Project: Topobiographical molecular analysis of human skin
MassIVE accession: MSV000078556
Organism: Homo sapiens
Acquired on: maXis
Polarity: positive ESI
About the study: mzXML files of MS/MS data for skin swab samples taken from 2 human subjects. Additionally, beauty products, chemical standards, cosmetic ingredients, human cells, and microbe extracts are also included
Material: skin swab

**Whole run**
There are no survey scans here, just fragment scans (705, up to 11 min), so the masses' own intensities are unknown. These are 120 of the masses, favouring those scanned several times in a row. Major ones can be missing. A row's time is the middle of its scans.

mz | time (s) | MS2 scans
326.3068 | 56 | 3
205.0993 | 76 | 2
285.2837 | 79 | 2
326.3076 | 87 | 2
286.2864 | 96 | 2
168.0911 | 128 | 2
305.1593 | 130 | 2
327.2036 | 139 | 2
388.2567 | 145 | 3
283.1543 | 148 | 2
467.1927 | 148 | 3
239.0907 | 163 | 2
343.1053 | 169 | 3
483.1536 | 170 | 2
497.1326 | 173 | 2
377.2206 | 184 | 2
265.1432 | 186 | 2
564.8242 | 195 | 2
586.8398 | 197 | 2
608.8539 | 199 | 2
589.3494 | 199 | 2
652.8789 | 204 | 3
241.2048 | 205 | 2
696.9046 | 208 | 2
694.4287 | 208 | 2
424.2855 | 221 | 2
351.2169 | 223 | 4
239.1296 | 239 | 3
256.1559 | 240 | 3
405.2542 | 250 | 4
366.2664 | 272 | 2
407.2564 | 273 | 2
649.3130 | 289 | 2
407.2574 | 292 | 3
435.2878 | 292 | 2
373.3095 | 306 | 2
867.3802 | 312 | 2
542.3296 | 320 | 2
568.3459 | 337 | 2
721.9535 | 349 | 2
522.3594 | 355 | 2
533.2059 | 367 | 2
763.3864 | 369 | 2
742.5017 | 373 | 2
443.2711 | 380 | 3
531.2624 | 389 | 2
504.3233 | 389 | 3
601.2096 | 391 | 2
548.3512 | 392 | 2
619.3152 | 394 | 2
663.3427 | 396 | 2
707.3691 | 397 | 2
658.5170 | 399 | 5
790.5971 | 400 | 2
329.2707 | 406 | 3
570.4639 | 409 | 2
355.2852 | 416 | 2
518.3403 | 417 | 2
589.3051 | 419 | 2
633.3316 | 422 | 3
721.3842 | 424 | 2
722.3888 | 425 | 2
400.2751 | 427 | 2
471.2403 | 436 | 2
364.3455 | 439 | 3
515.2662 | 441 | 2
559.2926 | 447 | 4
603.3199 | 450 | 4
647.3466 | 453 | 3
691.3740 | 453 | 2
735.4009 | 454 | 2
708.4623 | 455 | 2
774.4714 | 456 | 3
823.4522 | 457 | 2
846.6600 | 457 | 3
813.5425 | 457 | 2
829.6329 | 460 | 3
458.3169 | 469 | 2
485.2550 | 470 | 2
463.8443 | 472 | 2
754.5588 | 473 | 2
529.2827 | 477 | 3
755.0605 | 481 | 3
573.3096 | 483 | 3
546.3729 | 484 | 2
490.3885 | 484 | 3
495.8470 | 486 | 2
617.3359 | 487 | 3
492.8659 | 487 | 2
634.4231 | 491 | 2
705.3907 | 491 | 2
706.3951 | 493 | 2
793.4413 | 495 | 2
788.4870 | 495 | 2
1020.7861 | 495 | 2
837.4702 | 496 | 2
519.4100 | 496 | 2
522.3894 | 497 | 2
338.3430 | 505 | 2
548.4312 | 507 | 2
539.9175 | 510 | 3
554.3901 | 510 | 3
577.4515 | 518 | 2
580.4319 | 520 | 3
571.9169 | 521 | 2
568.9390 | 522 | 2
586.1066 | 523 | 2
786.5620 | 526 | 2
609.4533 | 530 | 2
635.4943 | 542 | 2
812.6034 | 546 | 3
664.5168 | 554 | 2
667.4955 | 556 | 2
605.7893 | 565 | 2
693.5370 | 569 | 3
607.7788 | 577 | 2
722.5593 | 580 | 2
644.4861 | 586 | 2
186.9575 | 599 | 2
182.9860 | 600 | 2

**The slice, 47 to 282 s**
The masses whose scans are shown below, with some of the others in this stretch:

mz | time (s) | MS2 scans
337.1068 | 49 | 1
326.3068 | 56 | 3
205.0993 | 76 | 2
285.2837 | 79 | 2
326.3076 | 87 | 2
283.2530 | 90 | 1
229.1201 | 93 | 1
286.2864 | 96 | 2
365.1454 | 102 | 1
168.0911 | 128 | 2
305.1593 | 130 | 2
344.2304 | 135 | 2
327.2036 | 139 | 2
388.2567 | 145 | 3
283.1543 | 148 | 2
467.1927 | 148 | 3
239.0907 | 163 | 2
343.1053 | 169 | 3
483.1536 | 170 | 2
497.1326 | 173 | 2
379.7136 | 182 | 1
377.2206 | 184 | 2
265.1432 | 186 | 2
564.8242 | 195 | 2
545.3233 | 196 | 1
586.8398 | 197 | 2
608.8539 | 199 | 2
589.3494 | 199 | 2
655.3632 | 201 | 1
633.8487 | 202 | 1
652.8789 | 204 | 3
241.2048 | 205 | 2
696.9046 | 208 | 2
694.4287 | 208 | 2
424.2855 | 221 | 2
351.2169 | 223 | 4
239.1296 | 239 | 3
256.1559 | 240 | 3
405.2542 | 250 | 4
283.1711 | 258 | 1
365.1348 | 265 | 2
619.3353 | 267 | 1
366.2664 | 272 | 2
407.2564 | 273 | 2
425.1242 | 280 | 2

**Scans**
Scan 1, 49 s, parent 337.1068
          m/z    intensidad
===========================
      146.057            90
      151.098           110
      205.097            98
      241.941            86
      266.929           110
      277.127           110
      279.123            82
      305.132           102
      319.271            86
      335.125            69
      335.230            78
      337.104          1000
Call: Tentative composition C18H18NaO5+. This ion alone may not settle the call.

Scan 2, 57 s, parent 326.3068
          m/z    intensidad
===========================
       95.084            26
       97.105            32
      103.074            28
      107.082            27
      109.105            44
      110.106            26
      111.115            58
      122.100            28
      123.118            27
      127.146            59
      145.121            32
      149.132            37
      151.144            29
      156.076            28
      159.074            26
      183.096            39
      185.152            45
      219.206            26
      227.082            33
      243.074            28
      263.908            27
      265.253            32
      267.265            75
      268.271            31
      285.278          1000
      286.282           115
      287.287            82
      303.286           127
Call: Fragments: 285.278 C18H37O2+, 267.265 C18H35O+, 127.146 C9H19+. Tentative composition C20H40NO2+. Confidence 0.69.

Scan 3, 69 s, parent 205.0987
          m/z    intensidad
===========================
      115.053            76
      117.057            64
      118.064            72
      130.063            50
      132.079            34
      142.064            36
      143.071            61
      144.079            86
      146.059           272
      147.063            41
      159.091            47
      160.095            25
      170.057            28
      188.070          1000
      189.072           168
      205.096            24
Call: Likely Tryptophan, NC(Cc1c[nH]c2ccccc12)C(=O)O (C11H12N2O2, [M+H]+). Confidence 0.83. Likely class: Indoles and derivatives.
Candidates for C11H12N2O2 [M+H]+, with the chance of each:
Tryptophan, NC(Cc1c[nH]c2ccccc12)C(=O)O 0.83
none of these 0.17

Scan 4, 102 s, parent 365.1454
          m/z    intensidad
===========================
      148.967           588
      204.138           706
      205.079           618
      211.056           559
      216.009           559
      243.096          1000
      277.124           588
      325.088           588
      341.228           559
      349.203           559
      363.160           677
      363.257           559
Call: Tentative composition C19H22N2NaO4+. This ion alone may not settle the call.

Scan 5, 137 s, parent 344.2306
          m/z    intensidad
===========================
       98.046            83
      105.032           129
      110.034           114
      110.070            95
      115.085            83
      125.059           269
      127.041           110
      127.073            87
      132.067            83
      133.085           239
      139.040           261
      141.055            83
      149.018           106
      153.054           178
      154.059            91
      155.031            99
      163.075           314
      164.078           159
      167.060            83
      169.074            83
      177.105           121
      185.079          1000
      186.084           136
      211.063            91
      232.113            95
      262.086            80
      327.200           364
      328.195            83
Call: Neutral losses: NH3 to 327.200. [M+NH4]+ of C14H30O8; best candidate, uncertain: heptaethylene glycol, OCCOCCOCCOCCOCCOCCOCCO. This scan alone may not settle the call. Confidence 0.63.
Candidates for C14H30O8 [M+NH4]+, with the chance of each:
heptaethylene glycol, OCCOCCOCCOCCOCCOCCOCCO 0.63
none of these 0.37

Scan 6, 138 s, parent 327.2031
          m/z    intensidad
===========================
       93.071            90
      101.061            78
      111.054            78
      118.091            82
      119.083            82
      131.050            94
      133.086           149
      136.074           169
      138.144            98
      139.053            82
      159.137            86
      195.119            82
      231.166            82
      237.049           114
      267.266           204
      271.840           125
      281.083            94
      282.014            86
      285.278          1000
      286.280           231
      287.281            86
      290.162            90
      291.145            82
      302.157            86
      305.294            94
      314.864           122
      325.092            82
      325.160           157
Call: Elutes with scan 5, and the two masses fit one molecule, C14H30O8, as [M+NH4]+ there and [M+H]+ here. The ion is then C14H31O8+.

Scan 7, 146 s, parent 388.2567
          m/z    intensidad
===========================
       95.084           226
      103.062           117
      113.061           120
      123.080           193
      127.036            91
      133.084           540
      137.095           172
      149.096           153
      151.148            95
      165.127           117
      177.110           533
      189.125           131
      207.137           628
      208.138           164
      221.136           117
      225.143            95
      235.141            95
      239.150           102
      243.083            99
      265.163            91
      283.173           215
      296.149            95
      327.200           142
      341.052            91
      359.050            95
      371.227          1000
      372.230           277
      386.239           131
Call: Neutral losses: NH3 to 371.227. Likely Octaethylene glycol, OCCOCCOCCOCCOCCOCCOCCOCCO (C16H34O9, [M+NH4]+). Confidence 0.77. Likely class: Organooxygen compounds.
Candidates for C16H34O9 [M+NH4]+, with the chance of each:
Octaethylene glycol, OCCOCCOCCOCCOCCOCCOCCOCCO 0.77
none of these 0.23

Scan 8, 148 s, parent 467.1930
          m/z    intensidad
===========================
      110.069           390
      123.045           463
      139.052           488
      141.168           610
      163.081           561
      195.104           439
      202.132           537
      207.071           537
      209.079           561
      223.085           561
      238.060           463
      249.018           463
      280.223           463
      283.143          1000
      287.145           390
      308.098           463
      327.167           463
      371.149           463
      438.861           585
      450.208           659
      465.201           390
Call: Tentative composition C21H32NaO10+. This ion alone may not settle the call.

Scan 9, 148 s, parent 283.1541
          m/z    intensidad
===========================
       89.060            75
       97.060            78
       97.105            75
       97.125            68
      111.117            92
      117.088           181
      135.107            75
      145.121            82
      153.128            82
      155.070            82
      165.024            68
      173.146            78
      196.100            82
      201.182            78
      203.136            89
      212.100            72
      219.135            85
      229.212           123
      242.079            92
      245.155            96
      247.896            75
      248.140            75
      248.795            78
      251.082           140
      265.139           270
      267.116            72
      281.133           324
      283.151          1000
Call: Neutral losses: CH2O2 + H2O to 219.135. Tentative composition C15H23O5+. This scan alone may not settle the call.

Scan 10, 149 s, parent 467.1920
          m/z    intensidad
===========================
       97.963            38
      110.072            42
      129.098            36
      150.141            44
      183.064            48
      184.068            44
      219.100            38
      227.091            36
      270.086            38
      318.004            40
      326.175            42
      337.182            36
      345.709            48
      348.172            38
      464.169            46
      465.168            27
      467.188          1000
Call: Tentative composition C21H32NaO10+. This ion alone may not settle the call. Confidence 0.58.

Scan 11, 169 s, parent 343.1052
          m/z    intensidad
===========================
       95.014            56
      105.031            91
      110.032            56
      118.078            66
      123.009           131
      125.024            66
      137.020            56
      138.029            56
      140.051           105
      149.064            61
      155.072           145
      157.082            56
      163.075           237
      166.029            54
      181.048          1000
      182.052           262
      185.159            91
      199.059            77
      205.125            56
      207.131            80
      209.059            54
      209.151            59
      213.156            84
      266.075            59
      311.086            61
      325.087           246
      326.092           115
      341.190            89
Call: Tentative composition C15H19O9+. This scan alone may not settle the call. Confidence 0.74.
Candidates for C15H20O10 [M+H-H2O]+, with the chance of each:
COc1cc(C(=O)OCC2OC(O)C(O)C(O)C2O)cc(OC)c1O 0.34
Benzoic acid + 1O, 2MeO, O-Hex, COc1cc(C(=O)OC2OC(CO)C(O)C(O)C2O)cc(OC)c1O 0.06
none of these 0.60

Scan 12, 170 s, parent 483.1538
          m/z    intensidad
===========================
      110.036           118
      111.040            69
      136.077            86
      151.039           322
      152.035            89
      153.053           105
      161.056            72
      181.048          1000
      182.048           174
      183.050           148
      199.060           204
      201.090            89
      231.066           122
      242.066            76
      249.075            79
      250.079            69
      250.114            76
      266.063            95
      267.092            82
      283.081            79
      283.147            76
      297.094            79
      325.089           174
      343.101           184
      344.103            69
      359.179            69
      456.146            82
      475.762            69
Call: Tentative composition C22H27O12+. This ion alone may not settle the call. Confidence 0.58.

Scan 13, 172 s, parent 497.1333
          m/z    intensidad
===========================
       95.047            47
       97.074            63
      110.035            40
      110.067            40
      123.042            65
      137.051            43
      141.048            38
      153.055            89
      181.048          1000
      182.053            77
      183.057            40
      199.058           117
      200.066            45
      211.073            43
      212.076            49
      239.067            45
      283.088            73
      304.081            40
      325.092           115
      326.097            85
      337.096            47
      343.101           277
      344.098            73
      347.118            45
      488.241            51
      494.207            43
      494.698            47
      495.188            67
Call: Tentative composition C22H25O13+. This scan alone may not settle the call. Confidence 0.64.

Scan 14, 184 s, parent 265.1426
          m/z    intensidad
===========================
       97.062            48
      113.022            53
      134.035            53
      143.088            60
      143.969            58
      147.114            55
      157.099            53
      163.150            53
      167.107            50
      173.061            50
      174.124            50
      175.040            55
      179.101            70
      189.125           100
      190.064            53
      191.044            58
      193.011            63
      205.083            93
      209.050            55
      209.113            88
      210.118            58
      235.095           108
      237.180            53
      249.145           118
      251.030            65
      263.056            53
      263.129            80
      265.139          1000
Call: Tentative composition C15H21O4+. This scan alone may not settle the call.

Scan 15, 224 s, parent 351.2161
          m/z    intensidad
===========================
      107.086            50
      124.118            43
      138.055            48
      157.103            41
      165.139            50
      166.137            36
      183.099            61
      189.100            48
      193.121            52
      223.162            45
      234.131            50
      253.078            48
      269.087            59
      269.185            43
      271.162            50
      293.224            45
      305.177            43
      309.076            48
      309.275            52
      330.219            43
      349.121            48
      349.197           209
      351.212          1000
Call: Tentative composition C18H32NaO5+. This ion alone may not settle the call.

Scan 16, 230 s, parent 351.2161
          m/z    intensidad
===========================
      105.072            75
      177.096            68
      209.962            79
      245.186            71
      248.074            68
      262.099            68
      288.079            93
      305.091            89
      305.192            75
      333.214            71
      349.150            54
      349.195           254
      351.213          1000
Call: Tentative composition C18H32NaO5+. This ion alone may not settle the call.

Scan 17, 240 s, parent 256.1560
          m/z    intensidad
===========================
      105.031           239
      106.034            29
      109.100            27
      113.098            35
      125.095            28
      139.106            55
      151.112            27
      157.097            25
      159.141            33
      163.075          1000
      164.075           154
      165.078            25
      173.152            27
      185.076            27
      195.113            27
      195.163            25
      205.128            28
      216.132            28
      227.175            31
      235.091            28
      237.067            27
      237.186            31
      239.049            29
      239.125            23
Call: Ion C13H22NO4+, likely [M+NH4]+ of C13H18O4; structure open. This scan alone may not settle the call. Confidence 0.79.

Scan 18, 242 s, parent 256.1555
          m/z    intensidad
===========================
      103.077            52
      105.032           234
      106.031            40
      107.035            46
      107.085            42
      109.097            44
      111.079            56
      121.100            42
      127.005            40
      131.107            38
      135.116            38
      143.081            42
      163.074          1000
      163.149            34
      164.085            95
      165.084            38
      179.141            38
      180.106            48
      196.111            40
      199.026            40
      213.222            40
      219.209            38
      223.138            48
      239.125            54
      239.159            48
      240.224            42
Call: Ion C13H22NO4+, likely [M+NH4]+ of C13H18O4; structure open. Confidence 0.81. Likely class: Benzene and substituted derivatives. This scan alone may not settle the call.

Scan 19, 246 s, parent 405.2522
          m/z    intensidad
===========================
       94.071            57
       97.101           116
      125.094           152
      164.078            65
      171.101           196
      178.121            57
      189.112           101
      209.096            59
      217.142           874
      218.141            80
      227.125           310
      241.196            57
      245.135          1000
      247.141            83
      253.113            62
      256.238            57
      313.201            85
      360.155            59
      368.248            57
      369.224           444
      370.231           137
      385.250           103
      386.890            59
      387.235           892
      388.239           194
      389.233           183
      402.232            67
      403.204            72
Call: Tentative composition C20H37O8+.

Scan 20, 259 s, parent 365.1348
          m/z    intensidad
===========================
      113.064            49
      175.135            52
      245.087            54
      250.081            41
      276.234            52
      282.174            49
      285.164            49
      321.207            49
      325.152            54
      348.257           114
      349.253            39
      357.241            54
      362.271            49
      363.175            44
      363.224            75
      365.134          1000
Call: Tentative composition C20H22NaO5+. This ion alone may not settle the call.

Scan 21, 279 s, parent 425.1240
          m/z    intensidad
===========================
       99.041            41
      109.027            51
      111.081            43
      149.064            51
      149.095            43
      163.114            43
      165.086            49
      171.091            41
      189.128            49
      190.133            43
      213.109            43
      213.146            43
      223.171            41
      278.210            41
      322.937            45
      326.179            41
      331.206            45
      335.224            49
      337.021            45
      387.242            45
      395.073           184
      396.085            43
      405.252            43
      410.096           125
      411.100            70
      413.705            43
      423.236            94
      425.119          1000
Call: Tentative composition C21H22NaO8+.

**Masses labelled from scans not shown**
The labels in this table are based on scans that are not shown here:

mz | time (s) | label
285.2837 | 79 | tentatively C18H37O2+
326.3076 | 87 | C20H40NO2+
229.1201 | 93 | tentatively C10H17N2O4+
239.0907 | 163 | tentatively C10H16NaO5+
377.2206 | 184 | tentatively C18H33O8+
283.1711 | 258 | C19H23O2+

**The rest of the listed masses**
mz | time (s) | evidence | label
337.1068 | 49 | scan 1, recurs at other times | tentatively C18H18NaO5+ (perhaps background, or a peak's tail)
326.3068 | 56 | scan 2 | tentatively C20H40NO2+
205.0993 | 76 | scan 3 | likely Tryptophan, C11H12N2O2 [M+H]+
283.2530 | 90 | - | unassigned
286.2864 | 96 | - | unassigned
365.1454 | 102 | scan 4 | tentatively C19H22N2NaO4+
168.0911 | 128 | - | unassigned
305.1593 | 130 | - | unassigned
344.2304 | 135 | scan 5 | tentatively heptaethylene glycol, C14H30O8 [M+NH4]+, usually a lab contaminant
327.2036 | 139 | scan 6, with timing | probably [M+H]+ of the molecule that gives 344.2304 (tentatively heptaethylene glycol), usually a lab contaminant
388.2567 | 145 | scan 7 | likely Octaethylene glycol, C16H34O9 [M+NH4]+, usually a lab contaminant
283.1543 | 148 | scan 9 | tentatively C15H23O5+
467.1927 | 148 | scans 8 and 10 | tentatively C21H32NaO10+
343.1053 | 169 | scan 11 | tentatively C15H19O9+
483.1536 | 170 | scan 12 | tentatively C22H27O12+
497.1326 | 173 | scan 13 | tentatively C22H25O13+
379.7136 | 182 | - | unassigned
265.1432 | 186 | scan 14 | tentatively C15H21O4+
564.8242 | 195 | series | probably an ethoxylated polymer, one of a series 44.026 Da apart in neutral mass
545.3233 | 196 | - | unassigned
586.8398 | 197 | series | probably an ethoxylated polymer, one of a series 44.026 Da apart in neutral mass
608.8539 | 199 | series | probably an ethoxylated polymer, one of a series 44.026 Da apart in neutral mass
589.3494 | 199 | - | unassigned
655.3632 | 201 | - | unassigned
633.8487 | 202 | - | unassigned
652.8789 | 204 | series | probably an ethoxylated polymer, one of a series 44.026 Da apart in neutral mass
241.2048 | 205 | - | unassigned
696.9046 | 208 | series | probably an ethoxylated polymer, one of a series 44.026 Da apart in neutral mass
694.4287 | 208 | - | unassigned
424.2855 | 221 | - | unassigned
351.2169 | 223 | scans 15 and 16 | tentatively C18H32NaO5+
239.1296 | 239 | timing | probably [M+H]+ of the molecule that gives 256.1559 (C13H18O4)
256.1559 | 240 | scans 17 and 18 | probably C13H18O4 [M+NH4]+
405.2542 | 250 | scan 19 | tentatively C20H37O8+
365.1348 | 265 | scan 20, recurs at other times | tentatively C20H22NaO5+ (perhaps background, or a peak's tail)
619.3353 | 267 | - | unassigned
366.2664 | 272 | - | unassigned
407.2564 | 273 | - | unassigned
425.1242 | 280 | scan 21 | tentatively C21H22NaO8+

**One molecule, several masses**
- At 135 s, 2 masses probably come from one molecule, tentatively heptaethylene glycol (C14H30O8), usually a lab contaminant: 344.2304 [M+NH4]+ and 327.2036 [M+H]+.
- At 240 s, 2 masses probably come from one molecule, C13H18O4: 256.1559 [M+NH4]+ and 239.1296 [M+H]+.